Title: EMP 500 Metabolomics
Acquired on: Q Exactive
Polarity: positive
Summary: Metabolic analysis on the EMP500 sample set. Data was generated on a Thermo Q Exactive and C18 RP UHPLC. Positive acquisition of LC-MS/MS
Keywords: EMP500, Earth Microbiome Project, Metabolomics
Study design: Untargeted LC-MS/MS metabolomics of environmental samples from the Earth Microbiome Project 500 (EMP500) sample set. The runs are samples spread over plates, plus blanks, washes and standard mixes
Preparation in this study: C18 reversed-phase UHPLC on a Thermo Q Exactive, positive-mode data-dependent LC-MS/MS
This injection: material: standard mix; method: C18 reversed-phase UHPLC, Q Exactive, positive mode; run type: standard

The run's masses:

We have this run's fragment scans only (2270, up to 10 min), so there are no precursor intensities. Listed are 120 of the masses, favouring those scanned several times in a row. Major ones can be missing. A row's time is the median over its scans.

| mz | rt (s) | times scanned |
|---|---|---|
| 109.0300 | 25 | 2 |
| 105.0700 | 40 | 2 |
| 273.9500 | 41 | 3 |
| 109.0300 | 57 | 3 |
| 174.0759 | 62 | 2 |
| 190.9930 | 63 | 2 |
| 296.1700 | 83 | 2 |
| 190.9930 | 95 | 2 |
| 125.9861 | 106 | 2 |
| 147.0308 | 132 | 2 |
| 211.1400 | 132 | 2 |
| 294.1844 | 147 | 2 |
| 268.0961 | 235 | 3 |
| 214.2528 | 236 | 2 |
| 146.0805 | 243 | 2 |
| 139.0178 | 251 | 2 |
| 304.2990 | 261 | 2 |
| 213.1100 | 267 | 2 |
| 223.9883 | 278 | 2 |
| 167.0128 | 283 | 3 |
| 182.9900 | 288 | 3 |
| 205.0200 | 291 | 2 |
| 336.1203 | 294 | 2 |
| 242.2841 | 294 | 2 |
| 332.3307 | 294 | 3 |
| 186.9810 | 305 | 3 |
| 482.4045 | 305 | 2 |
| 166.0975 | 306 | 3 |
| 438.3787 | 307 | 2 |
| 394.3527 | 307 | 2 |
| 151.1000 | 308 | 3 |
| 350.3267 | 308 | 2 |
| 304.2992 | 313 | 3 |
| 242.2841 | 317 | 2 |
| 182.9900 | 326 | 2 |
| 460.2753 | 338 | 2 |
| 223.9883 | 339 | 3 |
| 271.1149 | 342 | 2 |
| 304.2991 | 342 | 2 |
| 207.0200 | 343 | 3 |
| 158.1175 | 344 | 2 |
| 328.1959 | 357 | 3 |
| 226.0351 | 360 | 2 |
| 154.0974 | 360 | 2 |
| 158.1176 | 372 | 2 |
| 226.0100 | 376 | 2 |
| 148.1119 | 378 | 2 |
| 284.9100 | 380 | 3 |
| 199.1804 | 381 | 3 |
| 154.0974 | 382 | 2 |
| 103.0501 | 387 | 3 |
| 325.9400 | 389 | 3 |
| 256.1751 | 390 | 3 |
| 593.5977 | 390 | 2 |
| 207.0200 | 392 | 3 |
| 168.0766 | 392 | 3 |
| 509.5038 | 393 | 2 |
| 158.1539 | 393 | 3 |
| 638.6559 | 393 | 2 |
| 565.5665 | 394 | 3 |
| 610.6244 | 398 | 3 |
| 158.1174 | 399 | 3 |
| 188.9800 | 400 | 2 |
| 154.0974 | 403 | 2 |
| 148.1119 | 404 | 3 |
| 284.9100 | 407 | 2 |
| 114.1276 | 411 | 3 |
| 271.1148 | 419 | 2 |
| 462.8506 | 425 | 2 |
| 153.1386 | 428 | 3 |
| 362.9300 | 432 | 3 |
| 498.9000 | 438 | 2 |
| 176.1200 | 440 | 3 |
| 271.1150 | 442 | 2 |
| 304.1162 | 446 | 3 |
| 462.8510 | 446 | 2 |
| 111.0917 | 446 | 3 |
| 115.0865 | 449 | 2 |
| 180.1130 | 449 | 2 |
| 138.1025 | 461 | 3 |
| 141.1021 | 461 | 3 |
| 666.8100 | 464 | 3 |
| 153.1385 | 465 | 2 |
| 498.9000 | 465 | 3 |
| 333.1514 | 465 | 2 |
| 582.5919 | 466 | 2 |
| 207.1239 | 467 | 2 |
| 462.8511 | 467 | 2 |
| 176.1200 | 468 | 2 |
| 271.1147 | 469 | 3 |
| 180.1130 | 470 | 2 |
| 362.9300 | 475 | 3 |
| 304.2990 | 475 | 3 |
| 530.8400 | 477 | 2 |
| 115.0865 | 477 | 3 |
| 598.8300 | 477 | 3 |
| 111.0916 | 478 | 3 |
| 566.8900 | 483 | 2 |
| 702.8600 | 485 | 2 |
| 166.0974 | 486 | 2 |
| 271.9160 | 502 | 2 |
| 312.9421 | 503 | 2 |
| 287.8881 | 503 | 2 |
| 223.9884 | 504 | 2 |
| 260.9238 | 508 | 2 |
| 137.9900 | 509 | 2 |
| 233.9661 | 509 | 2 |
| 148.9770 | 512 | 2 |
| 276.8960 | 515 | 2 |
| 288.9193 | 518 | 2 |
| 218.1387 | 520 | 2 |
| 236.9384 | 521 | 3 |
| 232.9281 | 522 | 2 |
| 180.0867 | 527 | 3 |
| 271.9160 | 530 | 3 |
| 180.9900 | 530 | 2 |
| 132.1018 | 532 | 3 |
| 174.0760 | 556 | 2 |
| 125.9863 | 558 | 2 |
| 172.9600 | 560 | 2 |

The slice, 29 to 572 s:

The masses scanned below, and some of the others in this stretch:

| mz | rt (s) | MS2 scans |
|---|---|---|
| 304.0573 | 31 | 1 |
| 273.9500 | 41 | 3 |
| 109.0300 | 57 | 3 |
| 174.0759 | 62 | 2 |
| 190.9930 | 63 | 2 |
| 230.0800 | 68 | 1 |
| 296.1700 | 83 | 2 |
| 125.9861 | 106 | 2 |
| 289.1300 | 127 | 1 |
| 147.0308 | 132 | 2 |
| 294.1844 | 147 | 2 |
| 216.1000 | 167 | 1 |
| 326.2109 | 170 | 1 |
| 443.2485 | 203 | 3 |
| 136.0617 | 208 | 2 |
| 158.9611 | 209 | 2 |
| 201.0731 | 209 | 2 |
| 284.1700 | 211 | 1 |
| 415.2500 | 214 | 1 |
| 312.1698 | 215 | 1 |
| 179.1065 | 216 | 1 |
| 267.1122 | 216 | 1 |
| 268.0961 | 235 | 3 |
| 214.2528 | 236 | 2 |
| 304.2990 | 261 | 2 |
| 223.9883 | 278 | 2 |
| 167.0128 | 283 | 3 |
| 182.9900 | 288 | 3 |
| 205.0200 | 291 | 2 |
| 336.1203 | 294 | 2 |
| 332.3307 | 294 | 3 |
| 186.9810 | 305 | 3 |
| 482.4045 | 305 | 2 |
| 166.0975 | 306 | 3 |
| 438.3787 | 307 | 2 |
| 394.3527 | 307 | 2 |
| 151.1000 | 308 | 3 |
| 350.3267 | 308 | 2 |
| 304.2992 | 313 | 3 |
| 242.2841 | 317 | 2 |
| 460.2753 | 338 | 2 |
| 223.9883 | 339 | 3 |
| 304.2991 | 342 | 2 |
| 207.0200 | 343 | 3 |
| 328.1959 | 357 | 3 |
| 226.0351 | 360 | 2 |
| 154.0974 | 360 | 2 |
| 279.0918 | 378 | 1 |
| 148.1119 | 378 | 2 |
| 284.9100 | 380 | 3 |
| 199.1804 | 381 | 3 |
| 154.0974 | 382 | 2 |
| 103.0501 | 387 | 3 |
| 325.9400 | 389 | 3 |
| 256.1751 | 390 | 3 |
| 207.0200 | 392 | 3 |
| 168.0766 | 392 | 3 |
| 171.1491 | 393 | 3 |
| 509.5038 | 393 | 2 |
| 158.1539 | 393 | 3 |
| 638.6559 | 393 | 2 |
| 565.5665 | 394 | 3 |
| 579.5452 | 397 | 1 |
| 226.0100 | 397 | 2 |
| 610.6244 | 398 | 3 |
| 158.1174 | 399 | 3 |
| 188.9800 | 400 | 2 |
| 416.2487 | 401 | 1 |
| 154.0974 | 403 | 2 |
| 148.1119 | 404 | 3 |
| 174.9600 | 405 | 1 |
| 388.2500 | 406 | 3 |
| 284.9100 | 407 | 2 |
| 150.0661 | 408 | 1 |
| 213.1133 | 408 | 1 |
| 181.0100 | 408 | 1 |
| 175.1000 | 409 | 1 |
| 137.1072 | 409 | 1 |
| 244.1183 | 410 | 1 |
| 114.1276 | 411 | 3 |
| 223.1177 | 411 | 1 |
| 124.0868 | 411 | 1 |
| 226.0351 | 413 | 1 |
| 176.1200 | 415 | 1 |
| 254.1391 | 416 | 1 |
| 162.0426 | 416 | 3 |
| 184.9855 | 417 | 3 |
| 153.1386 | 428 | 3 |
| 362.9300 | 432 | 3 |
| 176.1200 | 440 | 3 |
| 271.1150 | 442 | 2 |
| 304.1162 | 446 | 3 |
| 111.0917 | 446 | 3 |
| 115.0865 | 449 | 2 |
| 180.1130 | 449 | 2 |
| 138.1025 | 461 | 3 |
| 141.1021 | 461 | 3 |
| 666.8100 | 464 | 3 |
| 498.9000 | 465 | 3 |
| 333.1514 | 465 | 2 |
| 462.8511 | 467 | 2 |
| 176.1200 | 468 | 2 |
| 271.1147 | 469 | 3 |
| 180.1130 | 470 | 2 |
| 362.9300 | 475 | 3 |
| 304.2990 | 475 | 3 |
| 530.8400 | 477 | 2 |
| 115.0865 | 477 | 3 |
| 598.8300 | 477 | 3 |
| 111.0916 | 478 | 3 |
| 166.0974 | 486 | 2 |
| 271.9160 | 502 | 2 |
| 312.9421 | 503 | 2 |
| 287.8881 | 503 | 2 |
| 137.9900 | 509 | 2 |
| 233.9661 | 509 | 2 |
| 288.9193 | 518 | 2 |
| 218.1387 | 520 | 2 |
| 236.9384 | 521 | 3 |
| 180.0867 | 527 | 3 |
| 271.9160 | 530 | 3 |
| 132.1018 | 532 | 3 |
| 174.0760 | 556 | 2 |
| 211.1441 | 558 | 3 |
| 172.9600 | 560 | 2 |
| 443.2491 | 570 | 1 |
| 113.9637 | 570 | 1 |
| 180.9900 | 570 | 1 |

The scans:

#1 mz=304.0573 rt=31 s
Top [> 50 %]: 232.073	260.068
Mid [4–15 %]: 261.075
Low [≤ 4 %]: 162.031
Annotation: Best ion formula, uncertain: C16H11NNaO4+. Confidence 0.57.
Chance of each structure for C16H11NO4 [M+Na]+: 0.06 O=C(O)C(=O)N1c2ccccc2CC(=O)c2ccccc21 (in silico) | 0.04 O=C(O)C(=O)N1c2ccccc2C2OC2c2ccccc21 (in silico) | 0.90 not listed
Peak formulas, by exact mass: m/z 260.068 C15H11NNaO2+ (CO2 lost) | m/z 232.073 C14H11NNaO+ (C2O3 lost)

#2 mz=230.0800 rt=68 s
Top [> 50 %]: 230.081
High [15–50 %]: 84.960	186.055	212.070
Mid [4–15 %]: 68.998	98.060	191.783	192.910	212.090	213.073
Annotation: Best ion formula, uncertain: C13H12NO3+. Confidence 0.68.
Peak formulas, by exact mass: m/z 230.081 C13H12NO3+ precursor | m/z 212.070 C13H10NO2+ (H2O lost) | m/z 186.055 C11H8NO2+ (C2H4O lost) | m/z 98.060 C5H8NO+ | m/z 68.998 C3HO2+

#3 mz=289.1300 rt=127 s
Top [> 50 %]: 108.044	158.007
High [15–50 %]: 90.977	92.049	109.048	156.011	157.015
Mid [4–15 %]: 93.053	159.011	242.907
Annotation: Low-mass fragments fit 108.044 C6H6NO+, 92.049 C6H6N+. No confident formula. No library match.

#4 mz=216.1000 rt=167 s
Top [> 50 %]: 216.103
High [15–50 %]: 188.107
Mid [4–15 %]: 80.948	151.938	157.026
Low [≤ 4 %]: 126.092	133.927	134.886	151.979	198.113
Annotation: Ion C13H14NO2+, likely [M+H]+ of C13H13NO2; structure open.

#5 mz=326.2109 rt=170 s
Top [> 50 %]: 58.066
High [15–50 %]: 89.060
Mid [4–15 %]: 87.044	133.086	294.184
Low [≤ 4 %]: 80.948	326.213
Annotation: Best ion formula, uncertain: C21H28NO2+. Confidence 0.68.
Peak formulas, by exact mass: m/z 326.213 C21H28NO2+ precursor | m/z 87.044 C4H7O2+ | m/z 58.066 C3H8N+

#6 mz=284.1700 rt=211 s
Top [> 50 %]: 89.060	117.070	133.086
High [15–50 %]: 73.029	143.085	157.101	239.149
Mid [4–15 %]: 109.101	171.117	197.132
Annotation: Best ion formula, uncertain: C11H26NO7+. Another ion of the same compound would help confirm this. Confidence 0.81.
Peak formulas, by exact mass: m/z 239.149 C10H23O6+ (CH3NO lost) | m/z 133.086 C6H13O3+ | m/z 117.070 C9H9+ | m/z 109.101 C8H13+ | m/z 89.060 C4H9O2+ | m/z 73.029 C3H5O2+

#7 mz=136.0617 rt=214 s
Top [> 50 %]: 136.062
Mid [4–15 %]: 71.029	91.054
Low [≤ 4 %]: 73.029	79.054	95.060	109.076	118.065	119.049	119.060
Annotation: Best ion formula, uncertain: C5H6N5+.

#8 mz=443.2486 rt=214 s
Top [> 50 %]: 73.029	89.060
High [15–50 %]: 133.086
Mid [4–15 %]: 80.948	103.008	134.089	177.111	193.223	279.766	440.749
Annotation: Ion C19H39O11+, likely [M+H]+ of C19H38O11; structure open. Confidence 0.76.
Chance of each structure for C19H38O11 [M+H]+: 0.17 O=COCCOCCOCCOCCOCCOCCOCCOCCOCCO (in silico) | 0.05 O=C(O)CCOCCOCCOCCOCCOCCOCCOCCOCCO | 0.78 not listed
Peak formulas, by exact mass: m/z 177.111 C8H17O4+ | m/z 133.086 C6H13O3+ | m/z 89.060 C4H9O2+ | m/z 73.029 C3H5O2+

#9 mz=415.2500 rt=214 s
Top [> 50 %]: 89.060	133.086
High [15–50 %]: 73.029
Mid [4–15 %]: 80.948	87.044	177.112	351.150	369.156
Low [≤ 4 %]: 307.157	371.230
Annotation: Candidate ion formulas, none certain: C22H39O5S+, score 0.77. Top candidate: [M+H]+ of C22H38O5S. Assuming C22H39O5S+: fragments: 87.044 C4H7O2+, 73.029 C3H5O2+. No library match.

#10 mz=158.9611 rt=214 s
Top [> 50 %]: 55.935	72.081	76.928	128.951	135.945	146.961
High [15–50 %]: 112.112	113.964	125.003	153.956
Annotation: Likely inorganic or metal-containing ion. Confidence 0.80.

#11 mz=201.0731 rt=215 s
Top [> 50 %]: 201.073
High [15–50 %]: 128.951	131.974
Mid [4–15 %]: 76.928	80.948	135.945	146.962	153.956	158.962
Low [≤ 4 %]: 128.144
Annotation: Likely inorganic or metal-containing ion. Confidence 0.80.

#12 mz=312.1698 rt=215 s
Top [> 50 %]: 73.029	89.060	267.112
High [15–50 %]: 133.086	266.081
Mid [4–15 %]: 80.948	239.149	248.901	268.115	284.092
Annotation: Best ion formula, uncertain: C18H22N3O2+. Confidence 0.51.
Peak formulas, by exact mass: m/z 267.112 C16H15N2O2+ (C2H7N lost) | m/z 73.029 C3H5O2+

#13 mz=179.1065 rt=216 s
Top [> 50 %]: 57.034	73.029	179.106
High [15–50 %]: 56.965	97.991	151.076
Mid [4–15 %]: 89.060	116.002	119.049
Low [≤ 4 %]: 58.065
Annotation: Ion C11H15O2+, likely [M+H]+ of C11H14O2; structure open. Confidence 0.85.
Chance of each structure for C11H14O2 [M+H]+: 0.10 1-(4-ethoxyphenyl)propan-1-one, CCOc1ccc(C(=O)CC)cc1 | 0.90 not listed
Peak formulas, by exact mass: m/z 179.106 C11H15O2+ precursor | m/z 151.076 C9H11O2+ (C2H4 lost) | m/z 119.049 C8H7O+ (C3H8O lost) | m/z 73.029 C3H5O2+ | m/z 57.034 C3H5O+

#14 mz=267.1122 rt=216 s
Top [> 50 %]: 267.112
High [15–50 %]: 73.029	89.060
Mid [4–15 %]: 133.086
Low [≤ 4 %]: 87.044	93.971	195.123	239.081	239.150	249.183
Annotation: Low-mass fragments fit 133.086 C6H13O3+, 89.060 C4H9O2+, 87.044 C4H7O2+, 73.029 C3H5O2+. Possible markers: 133.086 (polyethylene glycol unit), 89.060 (polyethylene glycol unit). No confident formula. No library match.

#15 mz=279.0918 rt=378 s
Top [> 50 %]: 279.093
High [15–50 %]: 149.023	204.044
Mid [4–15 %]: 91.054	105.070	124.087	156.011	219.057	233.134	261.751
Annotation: Low-mass fragments fit 124.087 C6H10N3+. No confident formula. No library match.

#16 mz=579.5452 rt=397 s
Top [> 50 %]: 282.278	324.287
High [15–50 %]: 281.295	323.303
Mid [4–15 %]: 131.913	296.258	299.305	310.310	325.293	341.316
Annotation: Ion C36H71N2O3+, likely [M+H]+ of C36H70N2O3; structure open.

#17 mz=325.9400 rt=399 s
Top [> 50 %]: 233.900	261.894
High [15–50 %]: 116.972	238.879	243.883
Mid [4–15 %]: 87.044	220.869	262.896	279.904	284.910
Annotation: Likely inorganic or metal-containing ion. Confidence 0.80.

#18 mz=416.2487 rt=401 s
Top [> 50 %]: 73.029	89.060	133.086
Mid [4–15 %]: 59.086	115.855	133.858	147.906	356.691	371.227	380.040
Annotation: Ion C17H38NO10+, likely [M+NH4]+ of C17H34O10; structure open. Confidence 0.89. Class: Carboxylic acids and derivatives.
Chance of each structure for C17H34O10 [M+NH4]+: 0.21 O=COCCOCCOCCOCCOCCOCCOCCOCCO (in silico) | 0.79 not listed
Peak formulas, by exact mass: m/z 371.227 C16H35O9+ (CH3NO lost) | m/z 133.086 C6H13O3+ | m/z 89.060 C4H9O2+ | m/z 73.029 C3H5O2+ | m/z 59.086 C4H11+

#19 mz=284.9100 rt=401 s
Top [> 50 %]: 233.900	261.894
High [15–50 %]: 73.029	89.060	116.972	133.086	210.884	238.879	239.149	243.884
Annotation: Likely inorganic or metal-containing ion. Confidence 0.80.

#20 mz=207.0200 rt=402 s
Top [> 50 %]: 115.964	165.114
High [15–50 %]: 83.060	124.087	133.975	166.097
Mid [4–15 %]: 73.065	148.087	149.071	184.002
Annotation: No confident formula. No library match.

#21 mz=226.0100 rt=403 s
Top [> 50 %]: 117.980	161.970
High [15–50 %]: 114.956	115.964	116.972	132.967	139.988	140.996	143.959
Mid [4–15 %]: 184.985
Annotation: Likely inorganic or metal-containing ion. Confidence 0.80.

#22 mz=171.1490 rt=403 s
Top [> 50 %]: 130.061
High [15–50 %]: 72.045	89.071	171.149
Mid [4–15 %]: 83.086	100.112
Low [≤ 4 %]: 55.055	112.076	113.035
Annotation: Ion C9H19N2O+, likely [M+H]+ of C9H18N2O; structure open.

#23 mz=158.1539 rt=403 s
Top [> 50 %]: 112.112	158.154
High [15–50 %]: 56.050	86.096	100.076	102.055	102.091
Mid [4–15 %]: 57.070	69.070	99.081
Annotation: Ion C9H20NO+, likely [M+H]+ of C9H19NO; structure open. Confidence 0.89.
Peak formulas, by exact mass: m/z 158.154 C9H20NO+ precursor | m/z 112.112 C7H14N+ (C2H6O lost) | m/z 102.091 C5H12NO+ (C4H8 lost) | m/z 100.076 C5H10NO+ (C4H10 lost) | m/z 99.081 C6H11O+ (C3H9N lost) | m/z 86.096 C5H12N+ (C4H8O lost) | m/z 69.070 C5H9+ (C4H11NO lost) | m/z 57.070 C4H9+ | m/z 56.050 C3H6N+

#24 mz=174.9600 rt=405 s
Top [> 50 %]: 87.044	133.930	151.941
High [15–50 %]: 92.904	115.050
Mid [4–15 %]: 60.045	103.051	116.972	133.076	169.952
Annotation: Likely inorganic or metal-containing ion. Confidence 0.80.

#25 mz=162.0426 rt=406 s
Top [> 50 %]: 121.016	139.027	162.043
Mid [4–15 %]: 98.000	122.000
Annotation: Reads as calcium adduct ion (CaC2H10N4O2+). Confidence 0.67.

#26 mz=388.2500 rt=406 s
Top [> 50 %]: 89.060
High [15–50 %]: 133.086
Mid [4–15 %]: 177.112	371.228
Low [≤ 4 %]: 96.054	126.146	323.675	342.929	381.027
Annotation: Low-mass fragments fit 133.086 C6H13O3+, 89.060 C4H9O2+. Possible markers: 133.086 (polyethylene glycol unit), 89.060 (polyethylene glycol unit). Candidate ion formulas, none certain: C20H38NO4S+, score 0.49. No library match.

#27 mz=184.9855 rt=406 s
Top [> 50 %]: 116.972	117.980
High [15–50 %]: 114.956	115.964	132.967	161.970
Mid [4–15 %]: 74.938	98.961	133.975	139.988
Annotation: Likely inorganic or metal-containing ion. Confidence 0.80.

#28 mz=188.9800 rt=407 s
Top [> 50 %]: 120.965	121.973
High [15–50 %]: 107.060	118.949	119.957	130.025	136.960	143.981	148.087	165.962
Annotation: Likely inorganic or metal-containing ion. This scan alone may not settle the call. Confidence 0.70.

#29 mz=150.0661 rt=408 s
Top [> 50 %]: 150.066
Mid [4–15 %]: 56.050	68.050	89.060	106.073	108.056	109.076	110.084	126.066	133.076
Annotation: Best ion formula, uncertain: C7H8N3O+.

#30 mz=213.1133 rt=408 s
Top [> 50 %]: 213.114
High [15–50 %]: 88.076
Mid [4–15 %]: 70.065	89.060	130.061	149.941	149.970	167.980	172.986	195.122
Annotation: Likely inorganic or metal-containing ion. This scan alone may not settle the call. Confidence 0.78.

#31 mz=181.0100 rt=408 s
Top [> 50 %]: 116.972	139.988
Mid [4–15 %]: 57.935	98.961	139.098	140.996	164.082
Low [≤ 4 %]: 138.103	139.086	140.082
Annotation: Likely inorganic or metal-containing ion. This scan alone may not settle the call. Confidence 0.78.

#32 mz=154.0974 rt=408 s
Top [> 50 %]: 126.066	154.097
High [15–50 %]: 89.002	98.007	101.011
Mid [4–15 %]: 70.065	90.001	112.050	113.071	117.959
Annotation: Ion C7H12N3O+, likely [M+H]+ of C7H11N3O; structure open. Confidence 0.79.
Peak formulas, by exact mass: m/z 154.097 C7H12N3O+ precursor | m/z 126.066 C5H8N3O+ (C2H4 lost) | m/z 113.071 C5H9N2O+ (C2H3N lost) | m/z 112.050 C4H6N3O+ (C3H6 lost) | m/z 70.065 C4H8N+ (C3H4N2O lost)

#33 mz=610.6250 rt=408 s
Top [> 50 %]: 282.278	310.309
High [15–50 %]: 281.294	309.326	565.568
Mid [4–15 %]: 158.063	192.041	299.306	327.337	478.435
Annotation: Best ion formula, uncertain: C38H80N3O2+. Another ion of the same compound would help confirm this. Confidence 0.63.
Peak formulas, by exact mass: m/z 565.568 C36H73N2O2+ (C2H7N lost) | m/z 327.337 C20H43N2O+ | m/z 309.326 C20H41N2+ | m/z 299.306 C18H39N2O+ | m/z 282.278 C18H36NO+ | m/z 281.294 C18H37N2+

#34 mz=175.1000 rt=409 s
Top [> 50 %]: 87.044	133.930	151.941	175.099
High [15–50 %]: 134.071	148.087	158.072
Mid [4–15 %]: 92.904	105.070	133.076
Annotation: Low-mass fragments fit 148.087 C8H10N3+, 134.071 C7H8N3+, 105.070 C8H9+. No confident formula. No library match.

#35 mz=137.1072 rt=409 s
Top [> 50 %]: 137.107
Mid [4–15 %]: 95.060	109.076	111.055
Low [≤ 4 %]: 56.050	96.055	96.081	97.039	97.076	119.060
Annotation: The ion is C8H13N2+.

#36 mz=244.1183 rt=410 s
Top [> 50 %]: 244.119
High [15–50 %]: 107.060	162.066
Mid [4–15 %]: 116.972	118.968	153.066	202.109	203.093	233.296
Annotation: Precursor loses C2H2O to 202.109. Low-mass fragments fit 107.060 C6H7N2+. No confident formula. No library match.

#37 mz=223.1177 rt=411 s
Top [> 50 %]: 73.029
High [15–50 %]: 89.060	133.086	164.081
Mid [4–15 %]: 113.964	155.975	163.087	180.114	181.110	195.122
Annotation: Tentatively 2-[2-[2-(2-hydroxyethoxy)ethoxy]ethoxy]ethyl formate, O=COCCOCCOCCOCCO (C9H18O6, [M+H]+). This scan alone may not settle the call. Confidence 0.58.
Chance of each structure for C9H18O6 [M+H]+: 0.58 2-[2-[2-(2-hydroxyethoxy)ethoxy]ethoxy]ethyl formate, O=COCCOCCOCCOCCO | 0.42 not listed
Peak formulas, by exact mass: m/z 195.122 C8H19O5+ (CO lost) | m/z 133.086 C6H13O3+ (C3H6O3 lost) | m/z 89.060 C4H9O2+ | m/z 73.029 C3H5O2+

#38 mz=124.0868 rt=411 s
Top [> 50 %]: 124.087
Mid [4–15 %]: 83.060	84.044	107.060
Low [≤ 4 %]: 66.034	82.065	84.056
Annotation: The ion is C6H10N3+.

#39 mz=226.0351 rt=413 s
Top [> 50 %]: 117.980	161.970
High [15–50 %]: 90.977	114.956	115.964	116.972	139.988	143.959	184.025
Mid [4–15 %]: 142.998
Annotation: Likely inorganic or metal-containing ion. Confidence 0.80.

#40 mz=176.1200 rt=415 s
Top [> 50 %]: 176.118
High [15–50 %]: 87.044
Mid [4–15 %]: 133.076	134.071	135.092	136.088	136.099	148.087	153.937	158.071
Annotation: Best ion formula, uncertain: C10H14N3+. Confidence 0.84.
Peak formulas, by exact mass: m/z 176.118 C10H14N3+ precursor | m/z 148.087 C8H10N3+ (C2H4 lost) | m/z 136.099 C8H12N2+• | m/z 135.092 C8H11N2+ (C2H3N lost) | m/z 134.071 C7H8N3+ (C3H6 lost) | m/z 133.076 C8H9N2+ (C2H5N lost)

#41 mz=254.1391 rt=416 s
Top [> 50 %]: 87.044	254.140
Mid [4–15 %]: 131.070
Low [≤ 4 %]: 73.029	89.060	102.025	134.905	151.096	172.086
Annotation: Low-mass fragments fit 131.070 C6H11O3+, 87.044 C4H7O2+. No confident formula. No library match.

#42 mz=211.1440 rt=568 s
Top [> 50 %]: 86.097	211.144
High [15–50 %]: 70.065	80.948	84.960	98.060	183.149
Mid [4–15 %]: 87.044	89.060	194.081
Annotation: [M+H]+ of C11H18N2O2; a weak lead is Cyclo(proline-leucine), CC(C)CC1NC(=O)C2CCCN2C1=O or something close to it. Confidence 0.52. Class: Carboxylic acids and derivatives.
Chance of each structure for C11H18N2O2 [M+H]+: 0.25 Cyclo(proline-leucine), CC(C)CC1NC(=O)C2CCCN2C1=O | 0.75 not listed
Peak formulas, by exact mass: m/z 211.144 C11H19N2O2+ precursor | m/z 183.149 C10H19N2O+ (CO lost) | m/z 98.060 C5H8NO+ | m/z 87.044 C4H7O2+ | m/z 86.097 C5H12N+ | m/z 70.065 C4H8N+

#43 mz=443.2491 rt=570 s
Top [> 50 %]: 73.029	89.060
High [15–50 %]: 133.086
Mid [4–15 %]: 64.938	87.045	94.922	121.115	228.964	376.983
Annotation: Ion C19H39O11+, likely [M+H]+ of C19H38O11; structure open. Confidence 0.76.
Chance of each structure for C19H38O11 [M+H]+: 0.17 O=COCCOCCOCCOCCOCCOCCOCCOCCOCCO (in silico) | 0.05 O=C(O)CCOCCOCCOCCOCCOCCOCCOCCOCCO | 0.78 not listed
Peak formulas, by exact mass: m/z 133.086 C6H13O3+ | m/z 89.060 C4H9O2+ | m/z 87.045 C4H7O2+ | m/z 73.029 C3H5O2+

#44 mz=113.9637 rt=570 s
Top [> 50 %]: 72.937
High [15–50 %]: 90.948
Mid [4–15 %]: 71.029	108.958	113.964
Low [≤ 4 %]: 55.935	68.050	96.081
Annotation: Reads as iron adduct ion (FeC2H4NO+). Confidence 0.97.

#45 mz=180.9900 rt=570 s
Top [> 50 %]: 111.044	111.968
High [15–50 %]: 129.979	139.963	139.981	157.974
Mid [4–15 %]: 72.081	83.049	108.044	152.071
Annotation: Likely inorganic or metal-containing ion. This scan alone may not settle the call. Confidence 0.76.

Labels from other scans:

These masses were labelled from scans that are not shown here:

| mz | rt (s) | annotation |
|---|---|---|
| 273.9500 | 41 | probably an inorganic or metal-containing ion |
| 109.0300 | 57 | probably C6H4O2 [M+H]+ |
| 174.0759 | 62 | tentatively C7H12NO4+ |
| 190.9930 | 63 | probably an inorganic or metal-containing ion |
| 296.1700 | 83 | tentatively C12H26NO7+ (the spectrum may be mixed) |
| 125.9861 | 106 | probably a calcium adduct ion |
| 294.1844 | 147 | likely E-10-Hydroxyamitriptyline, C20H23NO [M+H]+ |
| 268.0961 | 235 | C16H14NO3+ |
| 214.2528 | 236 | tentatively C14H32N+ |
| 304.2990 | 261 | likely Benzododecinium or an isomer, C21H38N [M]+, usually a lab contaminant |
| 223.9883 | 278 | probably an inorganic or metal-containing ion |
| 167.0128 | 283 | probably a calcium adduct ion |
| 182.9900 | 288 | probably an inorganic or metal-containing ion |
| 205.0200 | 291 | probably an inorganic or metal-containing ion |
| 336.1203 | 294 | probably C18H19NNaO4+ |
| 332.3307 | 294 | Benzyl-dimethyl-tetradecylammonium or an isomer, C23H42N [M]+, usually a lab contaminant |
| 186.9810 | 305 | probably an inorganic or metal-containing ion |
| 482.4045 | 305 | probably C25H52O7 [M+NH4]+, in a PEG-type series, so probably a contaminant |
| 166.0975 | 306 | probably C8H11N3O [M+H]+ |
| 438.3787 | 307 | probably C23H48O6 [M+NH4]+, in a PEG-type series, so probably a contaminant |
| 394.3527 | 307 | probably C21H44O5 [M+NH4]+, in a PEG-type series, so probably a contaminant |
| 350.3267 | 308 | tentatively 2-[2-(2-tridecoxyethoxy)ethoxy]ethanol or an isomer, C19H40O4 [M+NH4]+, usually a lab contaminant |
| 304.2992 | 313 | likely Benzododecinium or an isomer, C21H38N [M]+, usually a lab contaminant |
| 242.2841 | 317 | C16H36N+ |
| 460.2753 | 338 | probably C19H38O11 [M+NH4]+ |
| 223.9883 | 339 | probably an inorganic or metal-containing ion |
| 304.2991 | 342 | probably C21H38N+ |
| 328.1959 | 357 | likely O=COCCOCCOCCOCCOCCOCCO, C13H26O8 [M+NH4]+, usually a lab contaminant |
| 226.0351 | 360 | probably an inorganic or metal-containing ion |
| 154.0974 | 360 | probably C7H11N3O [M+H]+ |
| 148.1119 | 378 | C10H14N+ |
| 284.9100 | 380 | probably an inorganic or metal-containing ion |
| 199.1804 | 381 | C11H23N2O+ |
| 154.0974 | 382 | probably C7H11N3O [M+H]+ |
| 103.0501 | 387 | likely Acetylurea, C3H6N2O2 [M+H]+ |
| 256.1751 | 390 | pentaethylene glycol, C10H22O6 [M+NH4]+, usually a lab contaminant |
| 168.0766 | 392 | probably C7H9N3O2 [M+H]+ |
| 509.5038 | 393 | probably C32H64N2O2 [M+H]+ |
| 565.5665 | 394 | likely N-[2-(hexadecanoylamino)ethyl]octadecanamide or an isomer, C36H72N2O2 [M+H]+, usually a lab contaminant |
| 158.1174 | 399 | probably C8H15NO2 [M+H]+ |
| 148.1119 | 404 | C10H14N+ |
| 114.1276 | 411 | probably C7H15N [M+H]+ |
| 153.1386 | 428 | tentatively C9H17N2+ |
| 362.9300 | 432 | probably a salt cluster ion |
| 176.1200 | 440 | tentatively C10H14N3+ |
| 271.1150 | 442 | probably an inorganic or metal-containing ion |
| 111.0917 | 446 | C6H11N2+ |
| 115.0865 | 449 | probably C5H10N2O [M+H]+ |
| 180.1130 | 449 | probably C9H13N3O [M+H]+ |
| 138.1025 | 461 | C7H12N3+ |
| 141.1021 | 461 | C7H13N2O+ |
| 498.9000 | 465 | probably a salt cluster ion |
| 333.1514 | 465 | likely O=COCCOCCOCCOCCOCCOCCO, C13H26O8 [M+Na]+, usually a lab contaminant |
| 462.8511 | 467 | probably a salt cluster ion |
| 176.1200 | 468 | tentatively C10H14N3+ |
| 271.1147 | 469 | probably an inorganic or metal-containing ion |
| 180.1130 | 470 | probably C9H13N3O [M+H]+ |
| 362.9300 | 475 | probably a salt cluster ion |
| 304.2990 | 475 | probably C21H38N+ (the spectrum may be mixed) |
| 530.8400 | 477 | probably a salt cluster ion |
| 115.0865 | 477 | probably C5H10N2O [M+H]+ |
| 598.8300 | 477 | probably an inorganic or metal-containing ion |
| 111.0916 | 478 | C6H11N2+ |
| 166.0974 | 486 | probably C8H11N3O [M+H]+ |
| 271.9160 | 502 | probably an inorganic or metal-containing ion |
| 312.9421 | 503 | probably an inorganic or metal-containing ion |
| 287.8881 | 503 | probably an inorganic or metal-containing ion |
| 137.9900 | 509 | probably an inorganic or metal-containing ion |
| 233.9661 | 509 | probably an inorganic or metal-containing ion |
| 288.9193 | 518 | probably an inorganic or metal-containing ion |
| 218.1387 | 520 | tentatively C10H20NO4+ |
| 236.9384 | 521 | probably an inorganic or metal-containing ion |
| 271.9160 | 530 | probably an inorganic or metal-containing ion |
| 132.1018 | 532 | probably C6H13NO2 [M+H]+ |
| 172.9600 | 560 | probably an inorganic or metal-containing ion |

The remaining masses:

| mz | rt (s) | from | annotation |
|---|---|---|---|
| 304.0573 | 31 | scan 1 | tentatively C16H11NNaO4+ |
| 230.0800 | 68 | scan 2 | tentatively C13H12NO3+ |
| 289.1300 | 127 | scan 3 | unassigned |
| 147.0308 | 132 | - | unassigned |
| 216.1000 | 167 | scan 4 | probably C13H13NO2 [M+H]+ |
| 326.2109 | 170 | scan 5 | tentatively C21H28NO2+ |
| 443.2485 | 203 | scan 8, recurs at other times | probably C19H38O11 [M+H]+ (perhaps background, or a peak's tail) |
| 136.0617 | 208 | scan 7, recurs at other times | tentatively C5H6N5+ (perhaps background, or a peak's tail) |
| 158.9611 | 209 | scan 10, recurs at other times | probably an inorganic or metal-containing ion (perhaps background, or a peak's tail) |
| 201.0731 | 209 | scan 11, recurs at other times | probably an inorganic or metal-containing ion (perhaps background, or a peak's tail) |
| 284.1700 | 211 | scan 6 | tentatively C11H26NO7+ |
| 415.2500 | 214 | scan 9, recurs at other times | unassigned (perhaps background, or a peak's tail) |
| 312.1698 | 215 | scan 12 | tentatively C18H22N3O2+ |
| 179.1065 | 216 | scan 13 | probably C11H14O2 [M+H]+ |
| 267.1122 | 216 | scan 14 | unassigned |
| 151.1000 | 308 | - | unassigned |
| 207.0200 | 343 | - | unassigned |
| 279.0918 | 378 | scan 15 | unassigned |
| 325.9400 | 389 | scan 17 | probably an inorganic or metal-containing ion |
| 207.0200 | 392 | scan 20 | unassigned |
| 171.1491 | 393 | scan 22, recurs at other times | probably C9H18N2O [M+H]+ (perhaps background, or a peak's tail) |
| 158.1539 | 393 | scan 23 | probably C9H19NO [M+H]+ |
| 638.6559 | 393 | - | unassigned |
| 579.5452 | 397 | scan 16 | probably C36H70N2O3 [M+H]+ |
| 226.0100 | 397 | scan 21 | probably an inorganic or metal-containing ion |
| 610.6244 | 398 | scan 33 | tentatively C38H80N3O2+ |
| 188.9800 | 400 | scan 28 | probably an inorganic or metal-containing ion |
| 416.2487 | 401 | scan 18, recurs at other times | probably C17H34O10 [M+NH4]+ (perhaps background, or a peak's tail) |
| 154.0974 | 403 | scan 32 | probably C7H11N3O [M+H]+ |
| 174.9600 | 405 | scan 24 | probably an inorganic or metal-containing ion |
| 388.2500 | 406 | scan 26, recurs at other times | unassigned (perhaps background, or a peak's tail) |
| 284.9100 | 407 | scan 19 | probably an inorganic or metal-containing ion |
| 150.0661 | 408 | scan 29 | tentatively C7H8N3O+ |
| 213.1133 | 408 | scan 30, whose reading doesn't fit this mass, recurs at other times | unassigned (perhaps background, or a peak's tail) |
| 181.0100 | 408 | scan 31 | probably an inorganic or metal-containing ion |
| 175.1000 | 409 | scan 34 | unassigned |
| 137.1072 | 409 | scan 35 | probably C8H13N2+ |
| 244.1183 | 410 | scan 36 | unassigned |
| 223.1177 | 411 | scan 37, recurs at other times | tentatively 2-[2-[2-(2-hydroxyethoxy)ethoxy]ethoxy]ethyl formate, C9H18O6 [M+H]+, usually a lab contaminant (perhaps background, or a peak's tail) |
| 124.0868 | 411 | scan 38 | probably C6H10N3+ |
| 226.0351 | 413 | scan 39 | probably an inorganic or metal-containing ion |
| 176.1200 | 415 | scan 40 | tentatively C10H14N3+ |
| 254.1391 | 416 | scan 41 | unassigned |
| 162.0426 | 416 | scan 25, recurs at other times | probably a calcium adduct ion (perhaps background, or a peak's tail) |
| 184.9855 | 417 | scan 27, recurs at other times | probably an inorganic or metal-containing ion (perhaps background, or a peak's tail) |
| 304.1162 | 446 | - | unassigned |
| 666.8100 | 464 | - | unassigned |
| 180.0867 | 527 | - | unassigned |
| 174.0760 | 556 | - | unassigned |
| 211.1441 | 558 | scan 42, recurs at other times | tentatively Cyclo(proline-leucine) or an isomer, C11H18N2O2 [M+H]+ (perhaps background, or a peak's tail) |
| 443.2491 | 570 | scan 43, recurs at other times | probably C19H38O11 [M+H]+ (perhaps background, or a peak's tail) |
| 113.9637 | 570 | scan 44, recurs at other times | probably an iron adduct ion (perhaps background, or a peak's tail) |
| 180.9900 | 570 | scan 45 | probably an inorganic or metal-containing ion |